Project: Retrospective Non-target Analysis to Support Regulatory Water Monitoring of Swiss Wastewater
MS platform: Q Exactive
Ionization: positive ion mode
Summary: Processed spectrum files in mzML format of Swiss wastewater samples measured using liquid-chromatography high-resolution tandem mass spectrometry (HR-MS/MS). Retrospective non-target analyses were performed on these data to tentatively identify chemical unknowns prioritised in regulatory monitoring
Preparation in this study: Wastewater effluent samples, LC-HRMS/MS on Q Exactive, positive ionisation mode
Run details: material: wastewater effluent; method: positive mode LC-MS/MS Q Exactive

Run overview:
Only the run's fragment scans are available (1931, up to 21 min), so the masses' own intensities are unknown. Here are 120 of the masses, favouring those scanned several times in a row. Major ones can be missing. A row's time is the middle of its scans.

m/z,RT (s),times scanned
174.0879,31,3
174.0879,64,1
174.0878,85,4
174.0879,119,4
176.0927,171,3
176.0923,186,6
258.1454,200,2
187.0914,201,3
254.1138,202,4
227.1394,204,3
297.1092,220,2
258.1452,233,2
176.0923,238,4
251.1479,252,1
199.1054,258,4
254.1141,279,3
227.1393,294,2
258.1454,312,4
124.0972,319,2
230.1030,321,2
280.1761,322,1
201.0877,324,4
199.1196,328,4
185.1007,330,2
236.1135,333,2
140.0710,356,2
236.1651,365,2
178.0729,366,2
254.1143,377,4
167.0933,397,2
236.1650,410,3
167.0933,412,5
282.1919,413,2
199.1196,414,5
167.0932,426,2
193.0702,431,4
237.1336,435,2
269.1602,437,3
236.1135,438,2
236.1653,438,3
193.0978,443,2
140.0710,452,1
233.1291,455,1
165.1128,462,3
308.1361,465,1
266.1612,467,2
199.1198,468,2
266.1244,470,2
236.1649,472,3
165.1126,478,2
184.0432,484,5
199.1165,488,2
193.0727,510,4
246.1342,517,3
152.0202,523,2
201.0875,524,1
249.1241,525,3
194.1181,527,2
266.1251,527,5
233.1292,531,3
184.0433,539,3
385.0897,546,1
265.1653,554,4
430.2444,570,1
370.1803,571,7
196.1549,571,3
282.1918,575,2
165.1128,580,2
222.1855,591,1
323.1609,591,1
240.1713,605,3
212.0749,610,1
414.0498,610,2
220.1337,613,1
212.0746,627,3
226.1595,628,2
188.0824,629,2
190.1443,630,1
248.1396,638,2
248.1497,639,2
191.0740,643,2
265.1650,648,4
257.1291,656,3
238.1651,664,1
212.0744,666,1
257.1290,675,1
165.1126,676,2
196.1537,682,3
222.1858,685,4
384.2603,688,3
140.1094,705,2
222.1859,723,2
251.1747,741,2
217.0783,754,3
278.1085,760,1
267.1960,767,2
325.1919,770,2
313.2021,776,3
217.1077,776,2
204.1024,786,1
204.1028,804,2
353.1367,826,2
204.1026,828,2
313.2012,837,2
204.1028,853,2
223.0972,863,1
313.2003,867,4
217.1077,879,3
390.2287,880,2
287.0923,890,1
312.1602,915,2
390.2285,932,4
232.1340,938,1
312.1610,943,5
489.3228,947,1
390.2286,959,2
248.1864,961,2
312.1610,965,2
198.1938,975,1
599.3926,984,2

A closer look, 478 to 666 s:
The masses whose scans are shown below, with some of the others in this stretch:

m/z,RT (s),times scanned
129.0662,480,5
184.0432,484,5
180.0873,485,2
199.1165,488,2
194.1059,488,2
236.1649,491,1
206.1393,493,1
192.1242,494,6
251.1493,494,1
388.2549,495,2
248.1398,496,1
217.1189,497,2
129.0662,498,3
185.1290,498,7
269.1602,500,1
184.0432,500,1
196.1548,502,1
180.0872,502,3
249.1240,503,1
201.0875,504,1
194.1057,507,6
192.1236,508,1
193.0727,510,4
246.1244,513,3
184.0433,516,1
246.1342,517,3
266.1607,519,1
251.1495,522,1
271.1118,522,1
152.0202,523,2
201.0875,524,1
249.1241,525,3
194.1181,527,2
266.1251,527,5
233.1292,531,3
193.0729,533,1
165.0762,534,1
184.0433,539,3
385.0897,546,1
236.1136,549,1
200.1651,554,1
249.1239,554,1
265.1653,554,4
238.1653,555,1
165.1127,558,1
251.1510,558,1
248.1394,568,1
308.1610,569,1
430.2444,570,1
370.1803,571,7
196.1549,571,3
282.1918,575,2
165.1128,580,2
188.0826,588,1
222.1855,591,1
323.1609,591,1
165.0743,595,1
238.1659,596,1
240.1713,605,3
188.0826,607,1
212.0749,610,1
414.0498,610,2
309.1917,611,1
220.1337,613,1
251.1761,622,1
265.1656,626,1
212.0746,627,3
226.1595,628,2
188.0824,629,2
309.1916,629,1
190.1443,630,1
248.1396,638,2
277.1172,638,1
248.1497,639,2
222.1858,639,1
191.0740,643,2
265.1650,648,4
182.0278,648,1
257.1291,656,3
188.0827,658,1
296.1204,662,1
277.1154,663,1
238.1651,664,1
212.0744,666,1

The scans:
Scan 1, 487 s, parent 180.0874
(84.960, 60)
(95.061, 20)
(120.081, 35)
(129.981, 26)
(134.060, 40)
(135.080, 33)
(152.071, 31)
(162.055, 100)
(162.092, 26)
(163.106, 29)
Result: By mass alone: 120.081 C8H10N+, 95.061 C5H7N2+. Commonly read as 120.081 (phenylalanine immonium), though other structures fit. No confident formula. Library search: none.

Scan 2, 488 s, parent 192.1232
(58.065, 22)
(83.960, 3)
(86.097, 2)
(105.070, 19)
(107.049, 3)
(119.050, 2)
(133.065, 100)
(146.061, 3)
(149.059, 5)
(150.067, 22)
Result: Best ion formula, uncertain: C8H18NO4+. This spectrum alone may not be enough to confirm it.

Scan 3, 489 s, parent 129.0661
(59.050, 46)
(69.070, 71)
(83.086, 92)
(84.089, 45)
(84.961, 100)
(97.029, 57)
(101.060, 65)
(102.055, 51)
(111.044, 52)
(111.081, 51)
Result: The ion is C5H9N2O2+.

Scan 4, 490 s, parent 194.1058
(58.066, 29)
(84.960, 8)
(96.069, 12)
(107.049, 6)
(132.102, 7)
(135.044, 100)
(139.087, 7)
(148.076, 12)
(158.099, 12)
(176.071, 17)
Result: By mass alone: 139.087 C7H11N2O+, 58.066 C3H8N+. No confident formula. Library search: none.

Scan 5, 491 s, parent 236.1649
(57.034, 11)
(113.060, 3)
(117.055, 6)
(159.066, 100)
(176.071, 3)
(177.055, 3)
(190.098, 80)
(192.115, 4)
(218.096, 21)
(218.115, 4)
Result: By mass alone: 57.034 C3H5O+. No confident formula. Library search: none.

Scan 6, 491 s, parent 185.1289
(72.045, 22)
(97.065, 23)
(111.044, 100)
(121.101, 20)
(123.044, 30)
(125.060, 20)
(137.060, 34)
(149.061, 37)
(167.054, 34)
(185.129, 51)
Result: Best ion formula, uncertain: C9H17N2O2+.
Annotated peaks: 72.045 = C3H6NO+; 97.065 = C6H9O+ (loss of C3H8N2O); 111.044 = C6H7O2+ (loss of C3H10N2); 125.060 = C7H9O2+ (loss of C2H8N2); 185.129 = C9H17N2O2+ precursor

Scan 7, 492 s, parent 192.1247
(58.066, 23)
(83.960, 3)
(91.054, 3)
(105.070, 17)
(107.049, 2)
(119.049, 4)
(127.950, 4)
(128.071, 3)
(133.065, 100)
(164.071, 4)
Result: The ion is C9H14N5+. A better scan would help confirm this.

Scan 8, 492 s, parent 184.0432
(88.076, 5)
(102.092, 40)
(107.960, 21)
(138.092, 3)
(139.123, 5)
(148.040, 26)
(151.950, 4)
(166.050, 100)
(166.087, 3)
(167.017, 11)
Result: Losses from the precursor: NH3 to 167.017. No confident formula. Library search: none.

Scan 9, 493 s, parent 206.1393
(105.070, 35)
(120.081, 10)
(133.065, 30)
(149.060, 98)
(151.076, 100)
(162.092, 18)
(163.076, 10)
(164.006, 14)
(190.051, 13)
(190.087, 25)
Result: No confident formula. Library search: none.

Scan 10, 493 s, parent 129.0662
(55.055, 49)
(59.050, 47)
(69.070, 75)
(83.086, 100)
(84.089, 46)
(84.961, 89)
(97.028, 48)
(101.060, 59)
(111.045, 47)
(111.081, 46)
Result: The ion is C5H9N2O2+.

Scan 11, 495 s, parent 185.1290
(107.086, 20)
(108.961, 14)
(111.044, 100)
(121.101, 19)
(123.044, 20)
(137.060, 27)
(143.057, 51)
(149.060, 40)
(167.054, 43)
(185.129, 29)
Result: Best ion formula, uncertain: C9H17N2O2+.

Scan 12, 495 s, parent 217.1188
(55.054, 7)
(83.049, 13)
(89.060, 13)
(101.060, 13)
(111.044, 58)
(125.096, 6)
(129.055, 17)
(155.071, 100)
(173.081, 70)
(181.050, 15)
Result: Best ion formula, uncertain: C9H17N2O4+. A better scan would help confirm this.
Annotated peaks: 55.054 = C4H7+; 83.049 = C5H7O+; 89.060 = C4H9O2+; 101.060 = C5H9O2+; 111.044 = C6H7O2+; 125.096 = C8H13O+ (loss of CH4N2O3); 129.055 = C6H9O3+ (loss of C3H8N2O); 155.071 = C8H11O3+ (loss of CH6N2O); 173.081 = C8H13O4+ (loss of CH4N2)

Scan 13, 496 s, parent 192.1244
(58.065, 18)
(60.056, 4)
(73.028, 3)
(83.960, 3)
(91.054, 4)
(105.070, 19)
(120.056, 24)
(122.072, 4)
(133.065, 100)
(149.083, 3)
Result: Best ion formula, uncertain: C9H14N5+. A better scan would help confirm this.

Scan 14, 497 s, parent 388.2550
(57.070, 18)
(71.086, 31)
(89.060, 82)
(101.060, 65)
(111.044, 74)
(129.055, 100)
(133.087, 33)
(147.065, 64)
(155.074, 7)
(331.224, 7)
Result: Likely magnesium adduct ion: MgC18H38NO6+.

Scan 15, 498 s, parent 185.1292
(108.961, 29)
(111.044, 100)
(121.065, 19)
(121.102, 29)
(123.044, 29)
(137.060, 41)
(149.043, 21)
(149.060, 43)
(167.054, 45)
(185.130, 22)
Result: Best ion formula, uncertain: C9H17N2O2+.

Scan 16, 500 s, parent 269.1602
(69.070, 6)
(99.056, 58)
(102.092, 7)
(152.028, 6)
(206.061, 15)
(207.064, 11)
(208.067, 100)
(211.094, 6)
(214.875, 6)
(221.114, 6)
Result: Best ion formula, uncertain: C11H25O7+. This ion alone may not settle the call. Some main peaks are unassigned, so the spectrum may be mixed.

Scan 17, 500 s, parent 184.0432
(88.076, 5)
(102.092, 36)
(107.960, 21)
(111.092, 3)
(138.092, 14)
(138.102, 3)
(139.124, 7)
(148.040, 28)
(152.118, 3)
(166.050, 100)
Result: No confident formula. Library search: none.

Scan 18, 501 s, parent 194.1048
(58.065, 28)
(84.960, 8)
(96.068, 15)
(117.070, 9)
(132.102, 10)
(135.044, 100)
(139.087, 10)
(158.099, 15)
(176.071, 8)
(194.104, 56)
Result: Best ion formula, uncertain: C8H12N5O+. A better scan would help confirm this.

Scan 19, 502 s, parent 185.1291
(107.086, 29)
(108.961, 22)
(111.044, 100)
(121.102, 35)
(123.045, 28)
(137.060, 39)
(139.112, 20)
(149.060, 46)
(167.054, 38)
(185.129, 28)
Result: Best ion formula, uncertain: C9H17N2O2+.

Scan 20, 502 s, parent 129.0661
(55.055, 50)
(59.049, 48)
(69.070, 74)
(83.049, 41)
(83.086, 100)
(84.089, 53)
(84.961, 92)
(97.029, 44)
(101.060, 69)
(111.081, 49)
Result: The ion is C5H9N2O2+.

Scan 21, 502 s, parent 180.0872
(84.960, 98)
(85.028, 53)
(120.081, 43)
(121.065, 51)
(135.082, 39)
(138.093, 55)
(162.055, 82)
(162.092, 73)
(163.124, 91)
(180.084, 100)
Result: No confident formula. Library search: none.

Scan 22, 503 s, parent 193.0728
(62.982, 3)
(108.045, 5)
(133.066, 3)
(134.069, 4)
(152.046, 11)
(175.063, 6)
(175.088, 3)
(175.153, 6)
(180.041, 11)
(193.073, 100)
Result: Best ion formula, uncertain: C8H9N4O2+.

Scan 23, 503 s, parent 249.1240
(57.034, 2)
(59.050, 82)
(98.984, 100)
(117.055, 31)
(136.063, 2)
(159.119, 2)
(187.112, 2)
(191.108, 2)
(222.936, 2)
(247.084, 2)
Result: By mass alone: 117.055 C5H9O3+, 59.050 C3H7O+. No confident formula. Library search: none.

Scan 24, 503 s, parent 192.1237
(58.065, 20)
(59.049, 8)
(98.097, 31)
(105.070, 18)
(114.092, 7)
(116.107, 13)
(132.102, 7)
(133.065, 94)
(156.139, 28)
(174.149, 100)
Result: Best ion formula, uncertain: C8H18NO4+. This spectrum alone may not be enough to confirm it.

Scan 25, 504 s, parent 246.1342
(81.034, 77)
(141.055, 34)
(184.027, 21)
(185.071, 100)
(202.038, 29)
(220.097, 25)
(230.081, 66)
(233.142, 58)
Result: Best ion formula, uncertain: C11H20NO5+. A better scan would help confirm this. Some main peaks are unassigned, so the spectrum may be mixed.

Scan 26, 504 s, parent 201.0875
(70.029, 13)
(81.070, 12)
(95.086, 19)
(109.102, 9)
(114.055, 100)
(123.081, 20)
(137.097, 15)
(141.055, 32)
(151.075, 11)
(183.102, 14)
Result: C8H13N2O4+; most likely C8H12N2O4 as [M+H]+. No structure assigned.
Annotated peaks: 70.029 = C3H4NO+; 81.070 = C6H9+; 95.086 = C7H11+; 114.055 = C5H8NO2+ (loss of C3H5NO2); 141.055 = C7H9O3+ (loss of CH4N2O)

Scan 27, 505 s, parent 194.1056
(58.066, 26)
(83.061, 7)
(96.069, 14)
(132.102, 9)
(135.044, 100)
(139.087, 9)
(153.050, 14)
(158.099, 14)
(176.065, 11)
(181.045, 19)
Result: By mass alone: 139.087 C7H11N2O+, 83.061 C4H7N2+, 58.066 C3H8N+. No confident formula. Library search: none.

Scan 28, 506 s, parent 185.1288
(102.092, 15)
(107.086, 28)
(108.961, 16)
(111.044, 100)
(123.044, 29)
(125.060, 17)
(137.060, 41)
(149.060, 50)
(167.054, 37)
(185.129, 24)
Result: Best ion formula, uncertain: C9H17N2O2+.

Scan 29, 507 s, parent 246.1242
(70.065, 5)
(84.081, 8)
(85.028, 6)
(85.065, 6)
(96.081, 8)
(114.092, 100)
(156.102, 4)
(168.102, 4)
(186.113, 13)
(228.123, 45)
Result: By mass alone: 114.092 C6H12NO+, 96.081 C6H10N+, 85.065 C5H9O+, 85.028 C4H5O2+, 84.081 C5H10N+, 70.065 C4H8N+. No confident formula. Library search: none.

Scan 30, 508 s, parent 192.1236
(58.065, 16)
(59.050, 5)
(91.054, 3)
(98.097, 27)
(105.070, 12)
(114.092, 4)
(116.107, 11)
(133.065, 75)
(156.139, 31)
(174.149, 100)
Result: Best ion formula, uncertain: C8H18NO4+. This spectrum alone may not be enough to confirm it.

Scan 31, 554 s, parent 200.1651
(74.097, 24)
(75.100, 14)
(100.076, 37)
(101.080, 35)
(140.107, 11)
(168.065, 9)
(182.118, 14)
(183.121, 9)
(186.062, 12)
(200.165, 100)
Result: The ion is C11H22NO2+.

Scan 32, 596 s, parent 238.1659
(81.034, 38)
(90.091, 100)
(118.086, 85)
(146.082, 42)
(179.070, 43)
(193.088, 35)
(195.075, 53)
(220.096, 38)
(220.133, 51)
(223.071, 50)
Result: The ion is C10H24NO5+. A better scan would help confirm this.

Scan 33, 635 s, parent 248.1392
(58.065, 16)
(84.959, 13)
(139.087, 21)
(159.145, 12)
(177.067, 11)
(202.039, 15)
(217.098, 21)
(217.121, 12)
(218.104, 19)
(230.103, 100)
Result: Losses from the precursor: CH5N to 217.098. By mass alone: 58.065 C3H8N+. No confident formula. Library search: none.

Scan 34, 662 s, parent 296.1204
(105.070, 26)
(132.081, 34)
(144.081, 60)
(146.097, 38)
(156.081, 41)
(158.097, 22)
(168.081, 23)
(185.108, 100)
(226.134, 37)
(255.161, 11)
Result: By mass alone: 168.081 C12H10N+, 158.097 C11H12N+, 156.081 C11H10N+, 144.081 C10H10N+, 132.081 C9H10N+, 105.070 C8H9+. No confident formula. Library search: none.

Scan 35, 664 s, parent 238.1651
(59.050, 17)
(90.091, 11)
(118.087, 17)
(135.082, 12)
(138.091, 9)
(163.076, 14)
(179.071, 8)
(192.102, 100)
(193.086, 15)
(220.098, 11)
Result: By mass alone: 118.087 C5H12NO2+, 90.091 C4H12NO+, 59.050 C3H7O+. No confident formula. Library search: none.

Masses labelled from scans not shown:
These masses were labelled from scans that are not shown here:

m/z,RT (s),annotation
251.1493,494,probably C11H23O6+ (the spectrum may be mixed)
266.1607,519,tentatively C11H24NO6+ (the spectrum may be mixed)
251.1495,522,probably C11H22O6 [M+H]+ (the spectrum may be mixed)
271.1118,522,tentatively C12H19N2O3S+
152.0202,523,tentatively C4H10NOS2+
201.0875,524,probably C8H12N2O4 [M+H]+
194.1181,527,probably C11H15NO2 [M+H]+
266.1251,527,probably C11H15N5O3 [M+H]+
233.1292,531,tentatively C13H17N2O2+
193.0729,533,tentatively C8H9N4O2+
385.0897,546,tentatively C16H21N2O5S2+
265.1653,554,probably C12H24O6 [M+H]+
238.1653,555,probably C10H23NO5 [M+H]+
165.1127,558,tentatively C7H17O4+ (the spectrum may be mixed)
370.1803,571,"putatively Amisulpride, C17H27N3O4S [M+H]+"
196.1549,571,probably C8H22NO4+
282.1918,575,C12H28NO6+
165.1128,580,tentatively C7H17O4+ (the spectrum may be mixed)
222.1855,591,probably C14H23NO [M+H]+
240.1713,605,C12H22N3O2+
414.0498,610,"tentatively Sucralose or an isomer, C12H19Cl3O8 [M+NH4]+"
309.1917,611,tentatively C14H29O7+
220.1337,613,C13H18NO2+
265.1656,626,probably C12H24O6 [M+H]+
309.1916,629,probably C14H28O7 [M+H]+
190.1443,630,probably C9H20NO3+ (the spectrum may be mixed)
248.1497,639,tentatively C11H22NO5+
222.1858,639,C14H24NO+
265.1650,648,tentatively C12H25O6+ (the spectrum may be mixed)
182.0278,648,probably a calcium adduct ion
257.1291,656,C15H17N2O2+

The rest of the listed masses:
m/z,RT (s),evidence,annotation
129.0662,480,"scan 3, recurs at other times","probably C5H9N2O2+ (perhaps background, or a peak's tail)"
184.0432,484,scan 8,unknown
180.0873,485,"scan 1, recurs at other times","unknown (perhaps background, or a peak's tail)"
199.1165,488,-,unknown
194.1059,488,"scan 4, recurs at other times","unknown (perhaps background, or a peak's tail)"
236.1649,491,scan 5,unknown
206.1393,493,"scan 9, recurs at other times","unknown (perhaps background, or a peak's tail)"
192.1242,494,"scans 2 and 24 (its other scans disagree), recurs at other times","tentatively C8H18NO4+ (perhaps background, or a peak's tail)"
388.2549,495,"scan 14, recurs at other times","probably a magnesium adduct ion (perhaps background, or a peak's tail)"
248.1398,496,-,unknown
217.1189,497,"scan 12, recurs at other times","tentatively C9H17N2O4+ (perhaps background, or a peak's tail)"
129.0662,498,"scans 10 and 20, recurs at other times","probably C5H9N2O2+ (perhaps background, or a peak's tail)"
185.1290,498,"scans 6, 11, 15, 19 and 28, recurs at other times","tentatively C9H17N2O2+ (perhaps background, or a peak's tail)"
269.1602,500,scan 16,tentatively C11H25O7+ (the spectrum may be mixed)
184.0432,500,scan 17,unknown
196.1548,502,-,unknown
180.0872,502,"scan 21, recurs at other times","unknown (perhaps background, or a peak's tail)"
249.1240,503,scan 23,unknown
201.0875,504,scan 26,probably C8H12N2O4 [M+H]+
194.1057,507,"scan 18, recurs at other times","tentatively C8H12N5O+ (perhaps background, or a peak's tail)"
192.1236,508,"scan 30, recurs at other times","tentatively C8H18NO4+ (perhaps background, or a peak's tail)"
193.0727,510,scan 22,tentatively C8H9N4O2+
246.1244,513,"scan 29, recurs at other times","unknown (perhaps background, or a peak's tail)"
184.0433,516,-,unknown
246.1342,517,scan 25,tentatively C11H20NO5+ (the spectrum may be mixed)
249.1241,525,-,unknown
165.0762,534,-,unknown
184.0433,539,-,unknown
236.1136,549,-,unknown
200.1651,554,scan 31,probably C11H22NO2+
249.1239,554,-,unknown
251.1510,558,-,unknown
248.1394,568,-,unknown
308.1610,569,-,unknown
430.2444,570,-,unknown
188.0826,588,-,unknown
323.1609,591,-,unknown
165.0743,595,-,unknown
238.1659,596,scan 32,probably C10H24NO5+
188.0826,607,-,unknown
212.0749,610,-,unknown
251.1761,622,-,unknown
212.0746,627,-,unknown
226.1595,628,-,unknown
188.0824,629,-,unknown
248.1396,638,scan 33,unknown
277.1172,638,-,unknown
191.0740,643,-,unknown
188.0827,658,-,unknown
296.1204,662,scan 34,unknown
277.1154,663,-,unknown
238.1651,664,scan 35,unknown
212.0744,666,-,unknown